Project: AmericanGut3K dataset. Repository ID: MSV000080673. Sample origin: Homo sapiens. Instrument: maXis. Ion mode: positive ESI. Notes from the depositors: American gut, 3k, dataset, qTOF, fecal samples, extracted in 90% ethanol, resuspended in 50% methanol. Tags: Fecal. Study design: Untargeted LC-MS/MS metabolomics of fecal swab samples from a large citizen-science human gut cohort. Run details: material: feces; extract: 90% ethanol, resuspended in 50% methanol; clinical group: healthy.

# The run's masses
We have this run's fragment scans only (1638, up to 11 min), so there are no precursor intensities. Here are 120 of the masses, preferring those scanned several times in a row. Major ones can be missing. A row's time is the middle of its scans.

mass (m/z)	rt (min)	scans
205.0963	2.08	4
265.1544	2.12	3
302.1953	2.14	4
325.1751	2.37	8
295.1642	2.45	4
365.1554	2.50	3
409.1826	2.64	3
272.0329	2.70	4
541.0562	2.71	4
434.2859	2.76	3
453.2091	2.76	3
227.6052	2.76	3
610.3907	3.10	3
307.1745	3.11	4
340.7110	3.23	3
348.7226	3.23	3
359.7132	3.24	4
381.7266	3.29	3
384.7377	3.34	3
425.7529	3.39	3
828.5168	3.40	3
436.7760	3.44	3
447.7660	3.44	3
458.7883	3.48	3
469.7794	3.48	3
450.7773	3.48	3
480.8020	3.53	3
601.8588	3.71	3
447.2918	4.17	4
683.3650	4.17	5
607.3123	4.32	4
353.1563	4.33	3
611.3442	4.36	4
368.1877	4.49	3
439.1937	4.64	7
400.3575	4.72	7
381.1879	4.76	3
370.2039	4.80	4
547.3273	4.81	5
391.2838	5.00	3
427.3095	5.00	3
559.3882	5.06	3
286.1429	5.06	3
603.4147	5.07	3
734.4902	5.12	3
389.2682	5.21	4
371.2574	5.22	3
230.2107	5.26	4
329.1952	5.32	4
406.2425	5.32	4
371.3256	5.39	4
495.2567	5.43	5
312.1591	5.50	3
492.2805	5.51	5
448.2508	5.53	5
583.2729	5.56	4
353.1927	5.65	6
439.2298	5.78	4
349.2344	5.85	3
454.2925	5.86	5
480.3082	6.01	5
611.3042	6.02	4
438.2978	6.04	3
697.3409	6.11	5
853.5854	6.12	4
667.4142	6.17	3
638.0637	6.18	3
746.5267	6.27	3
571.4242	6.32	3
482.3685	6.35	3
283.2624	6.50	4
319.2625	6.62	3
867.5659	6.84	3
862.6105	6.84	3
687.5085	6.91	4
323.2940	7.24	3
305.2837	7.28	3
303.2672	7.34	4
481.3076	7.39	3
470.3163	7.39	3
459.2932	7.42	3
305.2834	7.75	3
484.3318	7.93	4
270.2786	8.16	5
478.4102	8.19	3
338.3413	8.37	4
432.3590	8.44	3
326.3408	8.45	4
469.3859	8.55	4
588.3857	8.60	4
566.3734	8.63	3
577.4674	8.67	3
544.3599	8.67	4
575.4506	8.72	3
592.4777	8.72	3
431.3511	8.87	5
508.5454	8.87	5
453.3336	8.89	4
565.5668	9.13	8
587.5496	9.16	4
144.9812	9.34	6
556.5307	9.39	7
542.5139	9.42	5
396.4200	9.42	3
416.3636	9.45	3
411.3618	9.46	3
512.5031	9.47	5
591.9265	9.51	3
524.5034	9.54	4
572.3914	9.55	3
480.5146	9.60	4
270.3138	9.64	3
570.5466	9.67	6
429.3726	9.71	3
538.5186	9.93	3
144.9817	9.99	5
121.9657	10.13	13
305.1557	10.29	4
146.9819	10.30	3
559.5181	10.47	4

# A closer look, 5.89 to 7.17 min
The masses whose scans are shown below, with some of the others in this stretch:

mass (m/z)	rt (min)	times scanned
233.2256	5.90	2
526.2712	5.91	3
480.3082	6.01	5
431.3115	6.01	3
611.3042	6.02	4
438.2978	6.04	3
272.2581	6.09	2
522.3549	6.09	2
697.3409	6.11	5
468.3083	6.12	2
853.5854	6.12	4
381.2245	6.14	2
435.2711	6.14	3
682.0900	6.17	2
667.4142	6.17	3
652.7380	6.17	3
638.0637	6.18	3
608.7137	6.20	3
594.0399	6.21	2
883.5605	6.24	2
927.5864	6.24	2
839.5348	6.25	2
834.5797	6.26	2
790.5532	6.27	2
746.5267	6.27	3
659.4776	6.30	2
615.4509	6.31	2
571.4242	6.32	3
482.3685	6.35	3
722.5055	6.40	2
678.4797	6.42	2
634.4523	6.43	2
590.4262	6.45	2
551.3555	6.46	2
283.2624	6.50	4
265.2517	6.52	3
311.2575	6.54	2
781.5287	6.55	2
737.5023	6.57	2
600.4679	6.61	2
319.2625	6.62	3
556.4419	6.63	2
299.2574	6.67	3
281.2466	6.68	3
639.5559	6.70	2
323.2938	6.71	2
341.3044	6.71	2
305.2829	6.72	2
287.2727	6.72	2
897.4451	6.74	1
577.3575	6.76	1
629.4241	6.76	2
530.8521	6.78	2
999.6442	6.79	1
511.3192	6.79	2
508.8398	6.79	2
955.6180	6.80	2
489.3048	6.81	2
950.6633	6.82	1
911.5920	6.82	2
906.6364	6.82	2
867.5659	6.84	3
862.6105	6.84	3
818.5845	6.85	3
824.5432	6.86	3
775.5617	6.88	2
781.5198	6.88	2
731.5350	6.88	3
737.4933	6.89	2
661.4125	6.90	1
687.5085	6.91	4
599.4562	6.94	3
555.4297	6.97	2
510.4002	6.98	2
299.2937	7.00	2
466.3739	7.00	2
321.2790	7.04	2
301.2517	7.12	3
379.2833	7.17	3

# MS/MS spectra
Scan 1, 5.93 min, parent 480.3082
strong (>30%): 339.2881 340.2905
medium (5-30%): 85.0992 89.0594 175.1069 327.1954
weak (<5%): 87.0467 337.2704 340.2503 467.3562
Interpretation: lysophosphatidylethanolamine; LPE 18:1; C23H46NO7P; [M+H]+.
Fragment ions:
  89.0594: C4H9O2+
  339.2881: C21H39O3+

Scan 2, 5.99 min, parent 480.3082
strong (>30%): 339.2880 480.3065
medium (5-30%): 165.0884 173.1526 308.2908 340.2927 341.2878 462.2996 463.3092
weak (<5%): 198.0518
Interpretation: Fragments are those of a lysophosphatidylethanolamine. Mass fits LPE 18:1, C23H46NO7P, as [M+H]+.
Fragment ions:
  173.1526: C10H21O2+
  198.0518: C5H13NO5P+
  339.2880: C21H39O3+
  462.2996: C23H45NO6P+ loss of H2O
  480.3065: C23H47NO7P+ precursor

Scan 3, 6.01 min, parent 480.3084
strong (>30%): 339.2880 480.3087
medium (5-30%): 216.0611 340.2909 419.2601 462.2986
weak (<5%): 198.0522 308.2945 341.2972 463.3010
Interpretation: lysophosphatidylethanolamine; LPE 18:1; C23H46NO7P; [M+H]+.
Fragment ions:
  339.2880: C21H39O3+
  462.2986: C23H45NO6P+ loss of H2O
  480.3087: C23H47NO7P+ precursor

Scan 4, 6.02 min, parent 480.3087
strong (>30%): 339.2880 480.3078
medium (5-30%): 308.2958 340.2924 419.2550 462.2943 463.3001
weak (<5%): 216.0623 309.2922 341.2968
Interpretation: Lipid: LPE 18:1 (C23H46NO7P, [M+H]+). Double-bond position and branching are not determined.
Fragment ions:
  308.2958: C20H38NO+
  339.2880: C21H39O3+
  419.2550: C21H40O6P+ loss of C2H7NO
  462.2943: C23H45NO6P+ loss of H2O
  480.3078: C23H47NO7P+ precursor

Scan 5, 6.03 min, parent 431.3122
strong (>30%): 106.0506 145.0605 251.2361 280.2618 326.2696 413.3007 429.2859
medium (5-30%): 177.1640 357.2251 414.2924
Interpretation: C22H43N2O6+; most likely C22H42N2O6 as [M+H]+. No structure assigned. Class: Carboxylic acids and derivatives.
Fragment ions:
  106.0506: C3H8NO3+
  145.0605: C5H9N2O3+
  177.1640: C13H21+
  251.2361: C17H31O+
  280.2618: C18H34NO+
  326.2696: C19H36NO3+
  357.2251: C19H33O6+ loss of C3H10N2
  413.3007: C22H41N2O5+ loss of H2O

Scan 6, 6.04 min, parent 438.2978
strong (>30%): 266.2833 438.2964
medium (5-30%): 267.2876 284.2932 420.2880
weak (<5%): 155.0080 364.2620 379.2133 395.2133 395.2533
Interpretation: Level 3: C21H44NO6P | [M+H]+ | LPE O-16:1 or isomer. (ether lysophosphatidylethanolamine).
Fragment ions:
  266.2833: C18H36N+
  284.2932: C18H38NO+
  364.2620: C18H39NO4P+ loss of C3H6O2
  420.2880: C21H43NO5P+ loss of H2O
  438.2964: C21H45NO6P+ precursor

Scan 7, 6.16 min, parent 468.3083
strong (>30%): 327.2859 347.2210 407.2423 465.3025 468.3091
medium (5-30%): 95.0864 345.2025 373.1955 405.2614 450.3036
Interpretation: lysophosphatidylethanolamine; LPE 17:0; C22H46NO7P; [M+H]+.
Fragment ions:
  345.2025: C14H34O7P+
  468.3091: C22H47NO7P+ precursor

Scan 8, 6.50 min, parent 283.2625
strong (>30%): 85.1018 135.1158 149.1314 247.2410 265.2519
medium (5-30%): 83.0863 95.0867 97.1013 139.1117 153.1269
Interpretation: Composition C18H35O2+; not identified further.
Fragment ions:
  83.0863: C6H11+
  85.1018: C6H13+
  97.1013: C7H13+
  135.1158: C10H15+
  139.1117: C9H15O+
  149.1314: C11H17+
  153.1269: C10H17O+
  247.2410: C18H31+ loss of 2 H2O
  265.2519: C18H33O+ loss of H2O

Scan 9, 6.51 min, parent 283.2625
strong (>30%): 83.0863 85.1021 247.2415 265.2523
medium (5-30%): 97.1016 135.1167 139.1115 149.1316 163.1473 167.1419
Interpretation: Composition C18H35O2+; not identified further.
Fragment ions:
  83.0863: C6H11+
  97.1016: C7H13+
  135.1167: C10H15+
  139.1115: C9H15O+
  149.1316: C11H17+
  167.1419: C11H19O+
  247.2415: C18H31+ loss of 2 H2O
  265.2523: C18H33O+ loss of H2O

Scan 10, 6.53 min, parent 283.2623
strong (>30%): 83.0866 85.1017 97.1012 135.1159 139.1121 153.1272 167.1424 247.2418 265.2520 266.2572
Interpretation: Composition C18H35O2+; not identified further.
Fragment ions:
  85.1017: C6H13+
  97.1012: C7H13+
  135.1159: C10H15+
  139.1121: C9H15O+
  153.1272: C10H17O+
  167.1424: C11H19O+
  247.2418: C18H31+ loss of 2 H2O
  265.2520: C18H33O+ loss of H2O

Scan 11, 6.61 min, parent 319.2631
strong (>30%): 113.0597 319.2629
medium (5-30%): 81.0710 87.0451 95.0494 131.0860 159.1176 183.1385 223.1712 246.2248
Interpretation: Composition C21H35O2+; not identified further.
Fragment ions:
  95.0494: C6H7O+
  113.0597: C6H9O2+
  131.0860: C10H11+
  183.1385: C11H19O2+
  319.2629: C21H35O2+ precursor

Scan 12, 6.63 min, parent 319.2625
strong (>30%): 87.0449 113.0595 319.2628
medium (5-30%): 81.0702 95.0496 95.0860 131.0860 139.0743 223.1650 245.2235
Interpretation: Composition C21H35O2+; not identified further.
Fragment ions:
  81.0702: C6H9+
  95.0496: C6H7O+
  95.0860: C7H11+
  113.0595: C6H9O2+
  131.0860: C10H11+
  139.0743: C8H11O2+
  319.2628: C21H35O2+ precursor

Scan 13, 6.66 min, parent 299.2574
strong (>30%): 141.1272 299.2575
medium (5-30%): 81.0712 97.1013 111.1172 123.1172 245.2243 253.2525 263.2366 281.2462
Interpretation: Composition C18H35O3+; not identified further. Class: Fatty Acyls.
Fragment ions:
  97.1013: C7H13+
  111.1172: C8H15+
  123.1172: C9H15+
  141.1272: C9H17O+
  245.2243: C18H29+ loss of 3 H2O
  253.2525: C17H33O+ loss of CH2O2
  263.2366: C18H31O+ loss of 2 H2O
  281.2462: C18H33O2+ loss of H2O
  299.2575: C18H35O3+ precursor

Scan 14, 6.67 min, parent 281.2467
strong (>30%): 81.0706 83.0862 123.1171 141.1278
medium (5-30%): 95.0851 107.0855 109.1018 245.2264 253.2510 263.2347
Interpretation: Composition C18H33O2+; not identified further.
Fragment ions:
  81.0706: C6H9+
  83.0862: C6H11+
  95.0851: C7H11+
  107.0855: C8H11+
  109.1018: C8H13+
  123.1171: C9H15+
  141.1278: C9H17O+
  245.2264: C18H29+ loss of 2 H2O
  253.2510: C17H33O+ loss of CO
  263.2347: C18H31O+ loss of H2O

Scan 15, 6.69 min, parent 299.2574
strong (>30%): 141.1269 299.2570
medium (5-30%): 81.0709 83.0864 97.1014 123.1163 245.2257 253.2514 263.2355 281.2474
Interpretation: Composition C18H35O3+; not identified further. Class: Fatty Acyls.
Fragment ions:
  83.0864: C6H11+
  97.1014: C7H13+
  123.1163: C9H15+
  141.1269: C9H17O+
  245.2257: C18H29+ loss of 3 H2O
  253.2514: C17H33O+ loss of CH2O2
  263.2355: C18H31O+ loss of 2 H2O
  281.2474: C18H33O2+ loss of H2O
  299.2570: C18H35O3+ precursor

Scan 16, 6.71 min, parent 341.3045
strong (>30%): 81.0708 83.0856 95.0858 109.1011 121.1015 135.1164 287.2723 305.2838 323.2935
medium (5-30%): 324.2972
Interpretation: C21H41O3+; most likely C21H40O3 as [M+H]+. No structure assigned.
Chance of each structure for C21H40O3 [M+H]+:
  henicosa-12,15-diene-1,2,4-triol, CCCCCC=CCC=CCCCCCCCC(O)CC(O)CO, p=0.27
  henicosa-12,15-diene-1,2,3-triol, CCCCCC=CCC=CCCCCCCCCC(O)C(O)CO, p=0.05
  something else, p=0.68
Fragment ions:
  83.0856: C6H11+
  95.0858: C7H11+
  109.1011: C8H13+
  121.1015: C9H13+
  135.1164: C10H15+
  287.2723: C21H35+ loss of 3 H2O
  305.2838: C21H37O+ loss of 2 H2O
  323.2935: C21H39O2+ loss of H2O

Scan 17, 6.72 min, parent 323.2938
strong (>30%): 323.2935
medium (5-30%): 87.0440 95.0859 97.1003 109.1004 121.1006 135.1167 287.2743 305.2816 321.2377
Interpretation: Comes out with scan 16, and together they fit one molecule, C21H40O3, as [M+H]+ there and [M+H-H2O]+ here. So this ion is probably C21H39O2+.
Fragment ions:
  87.0440: C4H7O2+
  95.0859: C7H11+
  97.1003: C7H13+
  109.1004: C8H13+
  121.1006: C9H13+
  135.1167: C10H15+
  287.2743: C21H35+ loss of 2 H2O
  305.2816: C21H37O+ loss of H2O
  323.2935: C21H39O2+ precursor

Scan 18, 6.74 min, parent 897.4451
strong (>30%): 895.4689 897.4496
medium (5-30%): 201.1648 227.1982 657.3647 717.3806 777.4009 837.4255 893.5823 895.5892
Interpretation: Ion formula probably C43H70NaO18+. This scan alone may not settle the call.

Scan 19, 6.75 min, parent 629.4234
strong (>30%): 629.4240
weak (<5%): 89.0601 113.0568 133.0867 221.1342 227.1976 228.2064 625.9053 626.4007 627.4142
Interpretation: Ion formula probably C34H61O10+. This scan alone may not settle the call.

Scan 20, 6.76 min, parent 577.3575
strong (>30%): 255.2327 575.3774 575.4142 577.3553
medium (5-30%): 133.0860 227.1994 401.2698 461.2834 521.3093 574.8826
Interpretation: By mass alone: 133.0860 C6H13O3+. No formula scored well. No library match.

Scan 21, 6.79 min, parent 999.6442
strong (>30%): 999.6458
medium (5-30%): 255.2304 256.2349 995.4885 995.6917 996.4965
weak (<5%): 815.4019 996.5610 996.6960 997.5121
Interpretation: Ion formula probably C48H96NaO19+. This ion alone may not settle the call.

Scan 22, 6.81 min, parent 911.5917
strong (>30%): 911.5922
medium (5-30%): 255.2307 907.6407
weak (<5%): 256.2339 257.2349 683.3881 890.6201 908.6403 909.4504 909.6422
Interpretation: [M+Na]+ of C44H88O17; probably CCCCCCCCCCCCCC(=O)OCCOCCOCCOCCOCCOCCOCCOCCOCCOCCOCCOCCOCCOCCOCCO or a near isomer.

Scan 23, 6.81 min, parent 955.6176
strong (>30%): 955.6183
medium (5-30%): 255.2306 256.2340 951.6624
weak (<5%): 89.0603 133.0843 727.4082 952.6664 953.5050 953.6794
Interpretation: Composition C46H92NaO18+; not identified further. This ion alone may not settle the call.

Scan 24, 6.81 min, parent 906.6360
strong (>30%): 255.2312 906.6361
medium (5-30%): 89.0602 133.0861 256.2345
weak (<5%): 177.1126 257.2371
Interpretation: Appears at about the same time as scan 22, and the two masses fit one molecule, C44H88O17, as [M+Na]+ there and [M+NH4]+ here. [M+NH4]+ of C44H88O17; probably CCCCCCCCCCCCCC(=O)OCCOCCOCCOCCOCCOCCOCCOCCOCCOCCOCCOCCOCCOCCOCCO or a near isomer. Class: Fatty Acyls.
Fragment ions:
  89.0602: C4H9O2+
  133.0861: C6H13O3+
  177.1126: C8H17O4+
  255.2312: C16H31O2+
  906.6361: C44H92NO17+ precursor

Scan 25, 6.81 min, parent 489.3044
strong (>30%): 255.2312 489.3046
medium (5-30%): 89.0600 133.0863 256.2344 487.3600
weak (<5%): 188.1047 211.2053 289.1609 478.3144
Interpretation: Ion formula probably C25H45O9+. The call may need more than this one scan.
Fragment ions:
  89.0600: C4H9O2+
  133.0863: C6H13O3+
  211.2053: C14H27O+
  255.2312: C16H31O2+
  489.3046: C25H45O9+ precursor

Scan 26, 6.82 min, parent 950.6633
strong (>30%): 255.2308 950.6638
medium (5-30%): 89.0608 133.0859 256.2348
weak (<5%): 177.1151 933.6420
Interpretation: [M+NH4]+ of C46H92O18; probably CCCCCCCCCCCCCC(=O)OCCOCCOCCOCCOCCOCCOCCOCCOCCOCCOCCOCCOCCOCCOCCOCCO or a near isomer. Class: Fatty Acyls.
Fragment ions:
  133.0859: C6H13O3+
  255.2308: C16H31O2+
  950.6638: C46H96NO18+ precursor

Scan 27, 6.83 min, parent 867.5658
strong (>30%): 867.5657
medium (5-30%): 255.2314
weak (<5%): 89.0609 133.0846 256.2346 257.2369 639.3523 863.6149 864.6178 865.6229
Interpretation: Ion formula probably C42H84NaO16+. This ion alone may not settle the call.

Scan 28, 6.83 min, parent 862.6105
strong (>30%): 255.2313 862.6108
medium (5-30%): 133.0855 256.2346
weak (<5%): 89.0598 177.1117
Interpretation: [M+NH4]+ of C42H84O16; probably CCCCCCCCCCCCCC(=O)OCCOCCOCCOCCOCCOCCOCCOCCOCCOCCOCCOCCOCCOCCO or a near isomer. Class: Fatty Acyls.
Fragment ions:
  89.0598: C4H9O2+
  133.0855: C6H13O3+
  255.2313: C16H31O2+
  862.6108: C42H88NO16+ precursor

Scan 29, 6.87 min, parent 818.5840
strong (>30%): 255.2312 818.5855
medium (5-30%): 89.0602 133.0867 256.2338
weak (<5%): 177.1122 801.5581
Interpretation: [M+NH4]+ of C40H80O15; probably CCCCCCCCCCCCCC(=O)OCCOCCOCCOCCOCCOCCOCCOCCOCCOCCOCCOCCOCCO or a near isomer.
Fragment ions:
  89.0602: C4H9O2+
  133.0867: C6H13O3+
  255.2312: C16H31O2+
  818.5855: C40H84NO15+ precursor

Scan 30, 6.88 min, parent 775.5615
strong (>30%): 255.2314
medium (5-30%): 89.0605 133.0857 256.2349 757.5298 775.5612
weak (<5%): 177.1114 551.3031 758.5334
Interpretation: Ion formula probably C39H81O14+. The selected precursor is its M+2 isotope peak.

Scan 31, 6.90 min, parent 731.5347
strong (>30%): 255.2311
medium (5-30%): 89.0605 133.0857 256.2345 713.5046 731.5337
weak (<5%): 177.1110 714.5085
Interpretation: Ion formula probably C37H77O13+. The selected precursor is its M+2 isotope peak.

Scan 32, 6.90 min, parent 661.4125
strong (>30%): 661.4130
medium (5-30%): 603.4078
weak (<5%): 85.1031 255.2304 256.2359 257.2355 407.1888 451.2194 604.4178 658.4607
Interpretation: C32H62NaO12+; most likely C32H62O12 as [M+Na]+. No structure assigned. This scan alone may not settle the call.
Chance of each structure for C32H62O12 [M+Na]+:
  CCCCCCCCCCCCCC(=O)OCCOCCOCCOCCOCCOCCOCCOCCOCC(=O)O (in silico), p=0.19
  something else, p=0.81
Fragment ions:
  255.2304: C16H31O2+
  451.2194: C20H35O11+
  661.4130: C32H62NaO12+ precursor

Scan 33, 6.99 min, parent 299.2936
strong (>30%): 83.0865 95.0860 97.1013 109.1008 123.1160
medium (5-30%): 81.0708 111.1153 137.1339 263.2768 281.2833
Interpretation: Composition C19H39O2+; not identified further. This ion alone may not settle the call.
Fragment ions:
  95.0860: C7H11+
  97.1013: C7H13+
  109.1008: C8H13+
  123.1160: C9H15+
  281.2833: C19H37O+ loss of H2O

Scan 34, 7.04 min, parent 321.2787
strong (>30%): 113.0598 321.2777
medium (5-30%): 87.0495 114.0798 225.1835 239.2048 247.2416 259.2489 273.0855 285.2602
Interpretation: Composition C21H37O2+; not identified further.
Chance of each structure for C21H36O2 [M+H]+:
  pregnanediol, CC(O)C1CCC2C3CCC4CC(O)CCC4(C)C3CCC12C, p=0.34
  2-(3,7,11-trimethyldodec-2-enyl)cyclohexane-1,3-dione, CC(=CCC1C(=O)CCCC1=O)CCCC(C)CCCC(C)C, p=0.10
  cyclohexyl 3,7,11-trimethyldodeca-2,4-dienoate, CC(C=CCC(C)CCCC(C)C)=CC(=O)OC1CCCCC1, p=0.08
  something else, p=0.48
Fragment ions:
  113.0598: C6H9O2+
  225.1835: C14H25O2+ loss of C7H12
  247.2416: C18H31+ loss of C3H6O2
  321.2777: C21H37O2+ precursor

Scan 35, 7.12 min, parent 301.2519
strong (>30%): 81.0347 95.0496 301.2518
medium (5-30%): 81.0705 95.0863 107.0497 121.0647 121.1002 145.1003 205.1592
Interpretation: Composition C21H33O+; not identified further.
Chance of each structure:
  2-[(1E,8Z,11Z)-heptadeca-1,8,11-trienyl]furan, CCCCCC=CCC=CCCCCCC=Cc1ccco1 as [M+H]+, p=0.44
  1,4-Epoxy-16-hydroxyheneicos-1,3,12,14-tetraene, CCCCCC(O)C=CC=CCCCCCCCc1ccco1 as [M+H-H2O]+, p=0.09
  something else, p=0.47
Fragment ions:
  81.0705: C6H9+
  95.0496: C6H7O+
  95.0863: C7H11+
  107.0497: C7H7O+
  121.0647: C8H9O+
  121.1002: C9H13+
  145.1003: C11H13+
  205.1592: C14H21O+ loss of C7H12
  301.2518: C21H33O+ precursor

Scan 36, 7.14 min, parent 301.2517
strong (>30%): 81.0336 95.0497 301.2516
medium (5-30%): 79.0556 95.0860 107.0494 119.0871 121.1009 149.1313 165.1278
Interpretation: Composition C21H33O+; not identified further.
Fragment ions:
  81.0336: C5H5O+
  95.0497: C6H7O+
  95.0860: C7H11+
  107.0494: C7H7O+
  121.1009: C9H13+
  149.1313: C11H17+
  165.1278: C11H17O+
  301.2516: C21H33O+ precursor

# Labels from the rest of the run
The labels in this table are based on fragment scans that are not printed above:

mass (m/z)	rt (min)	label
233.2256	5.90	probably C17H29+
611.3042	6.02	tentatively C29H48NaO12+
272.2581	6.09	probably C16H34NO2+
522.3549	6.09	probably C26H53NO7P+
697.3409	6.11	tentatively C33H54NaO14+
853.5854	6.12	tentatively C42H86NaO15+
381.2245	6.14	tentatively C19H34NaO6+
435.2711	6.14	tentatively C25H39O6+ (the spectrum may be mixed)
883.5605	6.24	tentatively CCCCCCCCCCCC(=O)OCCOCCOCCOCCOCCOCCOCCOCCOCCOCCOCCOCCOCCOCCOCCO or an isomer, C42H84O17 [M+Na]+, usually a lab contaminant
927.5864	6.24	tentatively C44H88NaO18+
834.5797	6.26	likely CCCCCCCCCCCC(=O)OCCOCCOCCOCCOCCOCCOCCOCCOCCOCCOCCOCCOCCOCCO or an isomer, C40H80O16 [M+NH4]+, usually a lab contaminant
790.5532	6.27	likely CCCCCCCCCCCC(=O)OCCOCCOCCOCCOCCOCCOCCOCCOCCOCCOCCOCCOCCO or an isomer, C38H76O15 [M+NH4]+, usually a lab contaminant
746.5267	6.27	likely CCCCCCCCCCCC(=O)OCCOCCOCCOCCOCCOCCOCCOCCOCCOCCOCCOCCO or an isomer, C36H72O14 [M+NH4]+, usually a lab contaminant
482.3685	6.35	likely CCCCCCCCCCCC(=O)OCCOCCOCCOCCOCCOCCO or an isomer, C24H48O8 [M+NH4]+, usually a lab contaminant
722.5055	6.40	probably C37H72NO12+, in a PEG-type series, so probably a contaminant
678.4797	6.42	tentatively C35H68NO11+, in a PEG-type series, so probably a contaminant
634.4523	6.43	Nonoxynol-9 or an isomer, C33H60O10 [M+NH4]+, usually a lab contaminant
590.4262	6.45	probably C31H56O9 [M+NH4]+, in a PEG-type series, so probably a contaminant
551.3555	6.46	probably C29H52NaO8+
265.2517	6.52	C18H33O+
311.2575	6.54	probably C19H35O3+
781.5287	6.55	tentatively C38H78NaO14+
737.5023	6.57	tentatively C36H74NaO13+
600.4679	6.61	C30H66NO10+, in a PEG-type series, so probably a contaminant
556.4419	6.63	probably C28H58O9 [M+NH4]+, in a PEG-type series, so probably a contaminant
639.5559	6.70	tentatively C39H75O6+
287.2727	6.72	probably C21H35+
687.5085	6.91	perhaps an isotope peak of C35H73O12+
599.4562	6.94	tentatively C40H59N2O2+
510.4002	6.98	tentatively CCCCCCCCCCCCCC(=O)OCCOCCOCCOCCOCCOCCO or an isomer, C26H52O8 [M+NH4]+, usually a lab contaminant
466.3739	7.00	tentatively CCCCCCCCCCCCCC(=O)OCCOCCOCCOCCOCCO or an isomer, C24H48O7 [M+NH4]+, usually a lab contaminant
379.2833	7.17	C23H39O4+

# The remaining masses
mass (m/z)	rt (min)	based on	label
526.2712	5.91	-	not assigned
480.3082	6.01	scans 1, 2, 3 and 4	LPE 18:1, C23H46NO7P [M+H]+
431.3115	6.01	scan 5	probably C22H42N2O6 [M+H]+
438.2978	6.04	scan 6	tentatively LPE O-16:1 or an isomer, C21H44NO6P [M+H]+
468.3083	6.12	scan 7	LPE 17:0, C22H46NO7P [M+H]+
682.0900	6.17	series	likely a PEG-type polymer or detergent, one of a series with steps of C2H4O
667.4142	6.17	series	likely a PEG-type polymer or detergent, one of a series with steps of C2H4O
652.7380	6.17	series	likely a PEG-type polymer or detergent, one of a series with steps of C2H4O
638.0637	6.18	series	likely a PEG-type polymer or detergent, one of a series with steps of C2H4O
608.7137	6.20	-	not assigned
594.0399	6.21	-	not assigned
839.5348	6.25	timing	probably [M+Na]+ of the molecule that gives 834.5797 (C40H80O16), usually a lab contaminant
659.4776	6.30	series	likely a PEG-type polymer or detergent, one of a series with steps of C2H4O
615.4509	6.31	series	likely a PEG-type polymer or detergent, one of a series with steps of C2H4O
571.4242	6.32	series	likely a PEG-type polymer or detergent, one of a series with steps of C2H4O
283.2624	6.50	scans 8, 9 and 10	C18H35O2+
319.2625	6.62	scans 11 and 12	C21H35O2+
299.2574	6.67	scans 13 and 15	C18H35O3+
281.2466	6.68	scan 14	C18H33O2+
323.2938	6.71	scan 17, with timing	probably [M+H-H2O]+ of the molecule that gives 341.3044 (C21H40O3)
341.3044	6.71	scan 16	probably C21H40O3 [M+H]+
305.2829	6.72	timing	probably [M+H-2H2O]+ of the molecule that gives 341.3044 (C21H40O3)
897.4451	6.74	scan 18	tentatively C43H70NaO18+
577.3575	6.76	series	likely a PEG-type polymer or detergent, one of a series with steps of C2H4O
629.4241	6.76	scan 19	tentatively C34H61O10+
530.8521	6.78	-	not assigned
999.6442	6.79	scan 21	tentatively C48H96NaO19+
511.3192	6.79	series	likely a PEG-type polymer or detergent, one of a series with steps of C2H4O
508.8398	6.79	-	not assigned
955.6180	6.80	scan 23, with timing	probably [M+Na]+ of the molecule that gives 950.6633 (C46H92O18), usually a lab contaminant
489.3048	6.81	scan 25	tentatively C25H45O9+, in a PEG-type series, so probably a contaminant
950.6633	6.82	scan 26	likely CCCCCCCCCCCCCC(=O)OCCOCCOCCOCCOCCOCCOCCOCCOCCOCCOCCOCCOCCOCCOCCOCCO or an isomer, C46H92O18 [M+NH4]+, usually a lab contaminant
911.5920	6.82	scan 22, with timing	probably [M+Na]+ of the molecule that gives 906.6364 (C44H88O17), usually a lab contaminant
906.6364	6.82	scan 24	likely CCCCCCCCCCCCCC(=O)OCCOCCOCCOCCOCCOCCOCCOCCOCCOCCOCCOCCOCCOCCOCCO or an isomer, C44H88O17 [M+NH4]+, usually a lab contaminant
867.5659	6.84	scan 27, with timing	probably [M+Na]+ of the molecule that gives 862.6105 (C42H84O16), usually a lab contaminant
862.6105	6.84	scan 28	likely CCCCCCCCCCCCCC(=O)OCCOCCOCCOCCOCCOCCOCCOCCOCCOCCOCCOCCOCCOCCO or an isomer, C42H84O16 [M+NH4]+, usually a lab contaminant
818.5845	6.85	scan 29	likely CCCCCCCCCCCCCC(=O)OCCOCCOCCOCCOCCOCCOCCOCCOCCOCCOCCOCCOCCO or an isomer, C40H80O15 [M+NH4]+, usually a lab contaminant
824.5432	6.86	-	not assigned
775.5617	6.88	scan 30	perhaps an isotope peak of C39H81O14+
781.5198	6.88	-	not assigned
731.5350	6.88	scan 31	perhaps an isotope peak of C37H77O13+
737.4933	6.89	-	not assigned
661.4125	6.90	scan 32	probably C32H62O12 [M+Na]+
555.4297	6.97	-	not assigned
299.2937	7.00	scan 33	probably C19H39O2+
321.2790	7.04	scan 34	C21H37O2+
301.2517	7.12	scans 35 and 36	C21H33O+

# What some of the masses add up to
- At 6.26 min, 2 masses probably come from one molecule, likely CCCCCCCCCCCC(=O)OCCOCCOCCOCCOCCOCCOCCOCCOCCOCCOCCOCCOCCOCCO or an isomer (C40H80O16), usually a lab contaminant: 834.5797 [M+NH4]+ and 839.5348 [M+Na]+.
- At 6.71 min, 3 masses probably come from one molecule, C21H40O3: 341.3044 [M+H]+, 323.2938 [M+H-H2O]+ and 305.2829 [M+H-2H2O]+.
- At 6.82 min, 2 masses probably come from one molecule, likely CCCCCCCCCCCCCC(=O)OCCOCCOCCOCCOCCOCCOCCOCCOCCOCCOCCOCCOCCOCCOCCOCCO or an isomer (C46H92O18), usually a lab contaminant: 950.6633 [M+NH4]+ and 955.6180 [M+Na]+.
- At 6.82 min, 2 masses probably come from one molecule, likely CCCCCCCCCCCCCC(=O)OCCOCCOCCOCCOCCOCCOCCOCCOCCOCCOCCOCCOCCOCCOCCO or an isomer (C44H88O17), usually a lab contaminant: 906.6364 [M+NH4]+ and 911.5920 [M+Na]+.
- At 6.84 min, 2 masses probably come from one molecule, likely CCCCCCCCCCCCCC(=O)OCCOCCOCCOCCOCCOCCOCCOCCOCCOCCOCCOCCOCCOCCO or an isomer (C42H84O16), usually a lab contaminant: 862.6105 [M+NH4]+ and 867.5659 [M+Na]+.